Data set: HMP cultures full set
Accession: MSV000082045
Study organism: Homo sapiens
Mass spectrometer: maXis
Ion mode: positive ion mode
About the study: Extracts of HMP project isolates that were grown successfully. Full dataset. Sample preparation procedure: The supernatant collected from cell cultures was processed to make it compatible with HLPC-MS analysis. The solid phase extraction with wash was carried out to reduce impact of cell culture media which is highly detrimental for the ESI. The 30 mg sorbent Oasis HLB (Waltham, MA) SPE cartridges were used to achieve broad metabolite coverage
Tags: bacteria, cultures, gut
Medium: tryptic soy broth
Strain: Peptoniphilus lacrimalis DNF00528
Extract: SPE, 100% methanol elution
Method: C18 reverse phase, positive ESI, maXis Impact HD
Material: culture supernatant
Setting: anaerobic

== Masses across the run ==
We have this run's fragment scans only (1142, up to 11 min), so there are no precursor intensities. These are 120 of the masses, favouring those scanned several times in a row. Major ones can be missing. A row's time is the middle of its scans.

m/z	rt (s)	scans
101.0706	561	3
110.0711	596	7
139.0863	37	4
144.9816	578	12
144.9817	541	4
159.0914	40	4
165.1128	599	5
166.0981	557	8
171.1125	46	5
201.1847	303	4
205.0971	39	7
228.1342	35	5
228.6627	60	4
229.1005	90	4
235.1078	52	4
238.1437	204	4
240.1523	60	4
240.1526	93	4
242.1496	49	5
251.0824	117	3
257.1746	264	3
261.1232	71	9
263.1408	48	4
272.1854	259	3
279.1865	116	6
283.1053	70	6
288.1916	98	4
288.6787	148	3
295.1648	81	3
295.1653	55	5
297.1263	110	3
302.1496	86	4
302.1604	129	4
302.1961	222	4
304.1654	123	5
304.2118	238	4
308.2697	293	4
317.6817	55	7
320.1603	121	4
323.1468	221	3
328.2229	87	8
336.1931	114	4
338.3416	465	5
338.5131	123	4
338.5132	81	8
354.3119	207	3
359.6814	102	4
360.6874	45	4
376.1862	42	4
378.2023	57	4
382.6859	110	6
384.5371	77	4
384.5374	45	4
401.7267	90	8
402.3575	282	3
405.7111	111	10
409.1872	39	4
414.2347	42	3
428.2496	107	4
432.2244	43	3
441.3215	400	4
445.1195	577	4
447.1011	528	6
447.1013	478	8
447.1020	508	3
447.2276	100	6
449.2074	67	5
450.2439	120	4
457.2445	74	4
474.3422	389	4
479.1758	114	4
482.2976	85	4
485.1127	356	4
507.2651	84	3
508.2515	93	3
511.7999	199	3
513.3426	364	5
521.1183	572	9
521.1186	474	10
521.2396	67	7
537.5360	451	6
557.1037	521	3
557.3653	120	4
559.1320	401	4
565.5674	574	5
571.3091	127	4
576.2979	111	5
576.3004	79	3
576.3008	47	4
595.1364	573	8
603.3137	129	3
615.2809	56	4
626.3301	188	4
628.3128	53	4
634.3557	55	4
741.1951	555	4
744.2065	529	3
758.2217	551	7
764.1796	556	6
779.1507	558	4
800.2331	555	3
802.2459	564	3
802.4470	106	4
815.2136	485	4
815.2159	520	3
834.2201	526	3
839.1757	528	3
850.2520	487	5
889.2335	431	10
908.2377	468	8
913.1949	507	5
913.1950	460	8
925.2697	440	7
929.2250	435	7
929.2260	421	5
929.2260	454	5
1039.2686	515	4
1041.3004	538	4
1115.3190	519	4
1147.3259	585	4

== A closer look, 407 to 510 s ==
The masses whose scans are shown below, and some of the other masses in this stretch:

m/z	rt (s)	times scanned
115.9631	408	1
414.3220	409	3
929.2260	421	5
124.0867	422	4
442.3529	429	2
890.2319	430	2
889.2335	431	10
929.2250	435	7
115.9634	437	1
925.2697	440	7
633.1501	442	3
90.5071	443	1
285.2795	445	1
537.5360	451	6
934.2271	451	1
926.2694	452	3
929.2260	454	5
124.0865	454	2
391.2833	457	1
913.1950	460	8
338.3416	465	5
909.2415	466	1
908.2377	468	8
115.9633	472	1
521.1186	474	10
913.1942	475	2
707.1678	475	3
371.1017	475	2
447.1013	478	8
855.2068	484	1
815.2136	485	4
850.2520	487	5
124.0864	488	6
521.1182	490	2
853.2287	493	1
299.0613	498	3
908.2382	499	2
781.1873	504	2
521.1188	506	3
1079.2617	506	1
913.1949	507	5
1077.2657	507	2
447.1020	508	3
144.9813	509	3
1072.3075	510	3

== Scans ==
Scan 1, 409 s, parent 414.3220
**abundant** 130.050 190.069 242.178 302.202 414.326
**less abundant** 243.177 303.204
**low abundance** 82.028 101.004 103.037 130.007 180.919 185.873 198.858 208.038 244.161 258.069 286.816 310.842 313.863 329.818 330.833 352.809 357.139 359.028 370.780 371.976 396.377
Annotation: Small ions: 130.050 C5H8NO3+, 82.028 C4H4NO+. No formula scored well. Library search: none.

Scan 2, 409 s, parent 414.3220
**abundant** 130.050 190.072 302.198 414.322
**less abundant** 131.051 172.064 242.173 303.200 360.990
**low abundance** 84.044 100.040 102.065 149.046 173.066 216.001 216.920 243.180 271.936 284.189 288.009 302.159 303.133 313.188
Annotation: Tentative composition C23H44NO5+. This scan alone may not settle the call.
Peak assignments:
- m/z 84.044 C4H6NO+
- m/z 100.040 C4H6NO2+
- m/z 130.050 C5H8NO3+
- m/z 190.072 C7H12NO5+
- m/z 242.173 C13H24NO3+
- m/z 414.322 C23H44NO5+ precursor

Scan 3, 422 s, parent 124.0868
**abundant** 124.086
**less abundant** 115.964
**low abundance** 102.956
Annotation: Tentative composition C6H10N3+. This scan alone may not settle the call.

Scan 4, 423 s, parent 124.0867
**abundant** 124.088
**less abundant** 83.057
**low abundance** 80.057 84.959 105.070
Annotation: Tentative composition C6H10N3+.

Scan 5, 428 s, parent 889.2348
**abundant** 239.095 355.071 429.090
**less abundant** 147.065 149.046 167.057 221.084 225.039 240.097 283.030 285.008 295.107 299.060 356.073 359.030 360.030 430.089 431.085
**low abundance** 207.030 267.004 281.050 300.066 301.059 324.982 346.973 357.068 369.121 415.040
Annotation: Likely siloxane background ion.

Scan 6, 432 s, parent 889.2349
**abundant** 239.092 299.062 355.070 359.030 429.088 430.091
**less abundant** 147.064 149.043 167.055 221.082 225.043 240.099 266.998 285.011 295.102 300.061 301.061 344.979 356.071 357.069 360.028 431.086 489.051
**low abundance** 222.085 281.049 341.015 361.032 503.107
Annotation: Likely siloxane background ion.

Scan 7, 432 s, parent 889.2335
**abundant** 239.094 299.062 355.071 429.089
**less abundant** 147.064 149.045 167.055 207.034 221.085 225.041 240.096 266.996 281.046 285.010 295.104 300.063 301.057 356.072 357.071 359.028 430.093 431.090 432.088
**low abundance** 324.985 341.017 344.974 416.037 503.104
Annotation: Likely siloxane background ion.

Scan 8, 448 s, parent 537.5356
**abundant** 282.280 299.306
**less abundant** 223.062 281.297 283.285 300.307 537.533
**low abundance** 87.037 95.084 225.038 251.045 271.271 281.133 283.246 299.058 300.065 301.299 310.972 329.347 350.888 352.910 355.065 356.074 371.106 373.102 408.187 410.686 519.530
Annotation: [M+H]+ of C34H68N2O2; a weak lead is N-[2-(hexadecanoylamino)ethyl]hexadecanamide, CCCCCCCCCCCCCCCC(=O)NCCNC(=O)CCCCCCCCCCCCCCC or something close to it. Likely class: Fatty Acyls. This scan alone may not settle the call.
Peak assignments:
- m/z 282.280 C18H36NO+
- m/z 299.306 C18H39N2O+
- m/z 537.533 C34H69N2O2+ precursor

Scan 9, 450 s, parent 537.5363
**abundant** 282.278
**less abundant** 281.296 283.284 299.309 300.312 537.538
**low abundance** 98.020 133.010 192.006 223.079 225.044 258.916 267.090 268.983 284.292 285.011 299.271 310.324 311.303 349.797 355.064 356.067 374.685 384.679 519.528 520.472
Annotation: [M+H]+ of C34H68N2O2; a weak lead is N-[2-(hexadecanoylamino)ethyl]hexadecanamide, CCCCCCCCCCCCCCCC(=O)NCCNC(=O)CCCCCCCCCCCCCCC or something close to it. Likely class: Fatty Acyls.
Peak assignments:
- m/z 281.296 C18H37N2+
- m/z 282.278 C18H36NO+
- m/z 537.538 C34H69N2O2+ precursor

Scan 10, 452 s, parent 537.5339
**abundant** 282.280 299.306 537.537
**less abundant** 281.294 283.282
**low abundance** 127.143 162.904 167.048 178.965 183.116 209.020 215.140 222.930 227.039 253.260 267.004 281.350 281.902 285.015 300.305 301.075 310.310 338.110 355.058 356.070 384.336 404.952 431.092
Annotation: [M+H]+ of C34H68N2O2; a weak lead is N-[2-(hexadecanoylamino)ethyl]hexadecanamide, CCCCCCCCCCCCCCCC(=O)NCCNC(=O)CCCCCCCCCCCCCCC or something close to it. Likely class: Fatty Acyls. This scan alone may not settle the call.
Peak assignments:
- m/z 281.294 C18H37N2+
- m/z 282.280 C18H36NO+
- m/z 299.306 C18H39N2O+
- m/z 310.310 C20H40NO+
- m/z 537.537 C34H69N2O2+ precursor

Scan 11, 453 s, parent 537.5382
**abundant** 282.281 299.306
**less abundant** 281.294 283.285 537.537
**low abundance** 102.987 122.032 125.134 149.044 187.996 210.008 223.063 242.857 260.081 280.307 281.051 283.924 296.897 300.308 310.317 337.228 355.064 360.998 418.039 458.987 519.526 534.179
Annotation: Composition C34H69N2O2+; not identified further. This scan alone may not settle the call.

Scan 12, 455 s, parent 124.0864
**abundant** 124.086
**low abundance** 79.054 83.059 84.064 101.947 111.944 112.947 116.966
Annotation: Tentative composition C6H10N3+.

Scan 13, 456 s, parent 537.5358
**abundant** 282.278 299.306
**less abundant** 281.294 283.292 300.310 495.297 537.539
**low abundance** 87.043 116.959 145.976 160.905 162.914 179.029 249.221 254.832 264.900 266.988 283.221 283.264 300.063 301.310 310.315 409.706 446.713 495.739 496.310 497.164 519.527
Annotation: Likely formula C34H68N2O2 ([M+H]+, ion C34H69N2O2+). Likely class: Fatty Acyls.
Candidates for C34H68N2O2 [M+H]+, with the chance of each:
- N-[2-(hexadecanoylamino)ethyl]hexadecanamide, CCCCCCCCCCCCCCCC(=O)NCCNC(=O)CCCCCCCCCCCCCCC 21%
- 2-hexyl-N-[2-(2-hexyldecanoylamino)ethyl]decanamide, CCCCCCCCC(CCCCCC)C(=O)NCCNC(=O)C(CCCCCC)CCCCCCCC 6%
- none of these 73%
Peak assignments:
- m/z 249.221 C17H29O+
- m/z 281.294 C18H37N2+
- m/z 282.278 C18H36NO+
- m/z 283.264 C18H35O2+
- m/z 299.306 C18H39N2O+
- m/z 537.539 C34H69N2O2+ precursor

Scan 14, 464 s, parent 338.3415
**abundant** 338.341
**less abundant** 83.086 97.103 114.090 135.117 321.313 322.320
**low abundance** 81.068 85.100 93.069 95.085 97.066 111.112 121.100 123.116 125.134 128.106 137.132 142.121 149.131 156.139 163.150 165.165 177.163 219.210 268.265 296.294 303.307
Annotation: Likely formula C22H43NO ([M+H]+, ion C22H44NO+). Likely class: Fatty Acyls.
Peak assignments:
- m/z 83.086 C6H11+
- m/z 85.100 C6H13+
- m/z 93.069 C7H9+
- m/z 95.085 C7H11+
- m/z 114.090 C6H12NO+
- m/z 121.100 C9H13+
- m/z 123.116 C9H15+
- m/z 128.106 C7H14NO+
- m/z 135.117 C10H15+
- m/z 137.132 C10H17+
- m/z 156.139 C9H18NO+
- m/z 177.163 C13H21+
- m/z 296.294 C19H38NO+
- m/z 321.313 C22H41O+
- m/z 338.341 C22H44NO+ precursor

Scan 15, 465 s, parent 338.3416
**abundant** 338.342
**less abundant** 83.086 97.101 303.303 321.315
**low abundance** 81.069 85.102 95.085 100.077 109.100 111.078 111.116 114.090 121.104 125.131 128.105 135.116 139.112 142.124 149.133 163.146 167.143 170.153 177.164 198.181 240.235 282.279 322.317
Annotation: Likely formula C22H43NO ([M+H]+, ion C22H44NO+). Likely class: Fatty Acyls.
Peak assignments:
- m/z 81.069 C6H9+
- m/z 83.086 C6H11+
- m/z 95.085 C7H11+
- m/z 97.101 C7H13+
- m/z 109.100 C8H13+
- m/z 111.116 C8H15+
- m/z 114.090 C6H12NO+
- m/z 125.131 C9H17+
- m/z 135.116 C10H15+
- m/z 139.112 C9H15O+
- m/z 149.133 C11H17+
- m/z 167.143 C11H19O+
- m/z 170.153 C10H20NO+
- m/z 177.164 C13H21+
- m/z 282.279 C18H36NO+
- m/z 303.303 C22H39+
- m/z 321.315 C22H41O+
- m/z 338.342 C22H44NO+ precursor

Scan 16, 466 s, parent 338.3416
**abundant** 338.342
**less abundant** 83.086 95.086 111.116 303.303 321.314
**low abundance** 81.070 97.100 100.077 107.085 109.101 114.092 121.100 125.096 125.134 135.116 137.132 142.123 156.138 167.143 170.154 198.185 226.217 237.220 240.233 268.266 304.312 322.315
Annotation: Likely formula C22H43NO ([M+H]+, ion C22H44NO+). Likely class: Fatty Acyls.
Peak assignments:
- m/z 81.070 C6H9+
- m/z 83.086 C6H11+
- m/z 95.086 C7H11+
- m/z 100.077 C5H10NO+
- m/z 107.085 C8H11+
- m/z 109.101 C8H13+
- m/z 111.116 C8H15+
- m/z 114.092 C6H12NO+
- m/z 121.100 C9H13+
- m/z 125.096 C8H13O+
- m/z 135.116 C10H15+
- m/z 137.132 C10H17+
- m/z 142.123 C8H16NO+
- m/z 156.138 C9H18NO+
- m/z 167.143 C11H19O+
- m/z 170.154 C10H20NO+
- m/z 198.185 C12H24NO+
- m/z 226.217 C14H28NO+
- m/z 237.220 C16H29O+
- m/z 240.233 C15H30NO+
- m/z 303.303 C22H39+
- m/z 321.314 C22H41O+
- m/z 338.342 C22H44NO+ precursor

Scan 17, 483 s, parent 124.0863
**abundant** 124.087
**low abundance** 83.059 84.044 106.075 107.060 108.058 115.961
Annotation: Composition C6H10N3+; not identified further. Likely class: Diazines.
Peak assignments:
- m/z 83.059 C4H7N2+
- m/z 107.060 C6H7N2+
- m/z 124.087 C6H10N3+ precursor

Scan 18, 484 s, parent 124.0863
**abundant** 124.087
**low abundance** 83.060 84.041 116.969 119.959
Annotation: Composition C6H10N3+; not identified further.
Peak assignments:
- m/z 83.060 C4H7N2+
- m/z 124.087 C6H10N3+ precursor

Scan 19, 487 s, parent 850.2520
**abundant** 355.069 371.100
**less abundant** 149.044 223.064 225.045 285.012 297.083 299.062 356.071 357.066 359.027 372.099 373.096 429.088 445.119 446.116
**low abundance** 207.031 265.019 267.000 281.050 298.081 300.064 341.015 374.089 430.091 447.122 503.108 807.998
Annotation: Likely siloxane background ion.

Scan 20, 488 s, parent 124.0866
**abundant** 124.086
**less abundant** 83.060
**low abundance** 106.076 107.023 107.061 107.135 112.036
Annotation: Composition C6H10N3+; not identified further.
Peak assignments:
- m/z 83.060 C4H7N2+
- m/z 107.061 C6H7N2+
- m/z 124.086 C6H10N3+ precursor

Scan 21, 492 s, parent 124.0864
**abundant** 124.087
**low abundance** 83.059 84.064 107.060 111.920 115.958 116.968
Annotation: Composition C6H10N3+; not identified further. Likely class: Diazines.
Peak assignments:
- m/z 83.059 C4H7N2+
- m/z 107.060 C6H7N2+
- m/z 124.087 C6H10N3+ precursor

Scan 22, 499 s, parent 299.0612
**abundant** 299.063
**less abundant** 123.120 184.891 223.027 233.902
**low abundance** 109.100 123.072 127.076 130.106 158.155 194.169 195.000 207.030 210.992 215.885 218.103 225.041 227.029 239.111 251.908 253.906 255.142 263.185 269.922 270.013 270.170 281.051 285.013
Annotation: Losses from the precursor: H2O to 281.051. No formula scored well. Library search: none.

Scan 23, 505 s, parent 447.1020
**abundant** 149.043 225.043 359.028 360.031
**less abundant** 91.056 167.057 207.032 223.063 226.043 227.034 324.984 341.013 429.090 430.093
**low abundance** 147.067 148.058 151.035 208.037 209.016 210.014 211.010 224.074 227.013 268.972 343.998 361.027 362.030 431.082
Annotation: Likely siloxane background ion.

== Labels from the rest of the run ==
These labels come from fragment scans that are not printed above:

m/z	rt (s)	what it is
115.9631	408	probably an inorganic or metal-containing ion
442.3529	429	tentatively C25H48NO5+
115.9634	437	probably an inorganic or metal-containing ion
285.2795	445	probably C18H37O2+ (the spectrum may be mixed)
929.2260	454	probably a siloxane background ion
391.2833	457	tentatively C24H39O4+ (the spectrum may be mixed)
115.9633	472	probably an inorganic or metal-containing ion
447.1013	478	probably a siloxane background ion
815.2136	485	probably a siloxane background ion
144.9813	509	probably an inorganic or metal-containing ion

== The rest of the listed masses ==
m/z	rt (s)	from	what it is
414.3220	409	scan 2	tentatively C23H44NO5+
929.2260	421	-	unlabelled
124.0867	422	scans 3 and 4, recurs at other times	tentatively C6H10N3+ (perhaps background, or a peak's tail)
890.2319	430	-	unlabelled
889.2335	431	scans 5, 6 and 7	probably a siloxane background ion
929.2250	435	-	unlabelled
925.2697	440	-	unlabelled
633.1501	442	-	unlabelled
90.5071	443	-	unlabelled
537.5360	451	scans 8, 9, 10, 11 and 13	tentatively N-[2-(hexadecanoylamino)ethyl]hexadecanamide or an isomer, C34H68N2O2 [M+H]+, usually a lab contaminant
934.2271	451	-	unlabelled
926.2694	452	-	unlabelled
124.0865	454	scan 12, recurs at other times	tentatively C6H10N3+ (perhaps background, or a peak's tail)
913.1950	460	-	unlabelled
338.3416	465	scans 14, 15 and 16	probably C22H43NO [M+H]+
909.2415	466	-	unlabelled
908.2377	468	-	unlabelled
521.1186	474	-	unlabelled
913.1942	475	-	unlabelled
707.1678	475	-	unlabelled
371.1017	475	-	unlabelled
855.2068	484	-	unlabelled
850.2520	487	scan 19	probably a siloxane background ion
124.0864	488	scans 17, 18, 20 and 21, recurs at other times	C6H10N3+ (perhaps background, or a peak's tail)
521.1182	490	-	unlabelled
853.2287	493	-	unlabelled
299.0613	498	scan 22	unlabelled
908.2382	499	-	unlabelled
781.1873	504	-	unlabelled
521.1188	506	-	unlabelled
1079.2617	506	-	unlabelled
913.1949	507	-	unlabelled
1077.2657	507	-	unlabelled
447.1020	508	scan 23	probably a siloxane background ion
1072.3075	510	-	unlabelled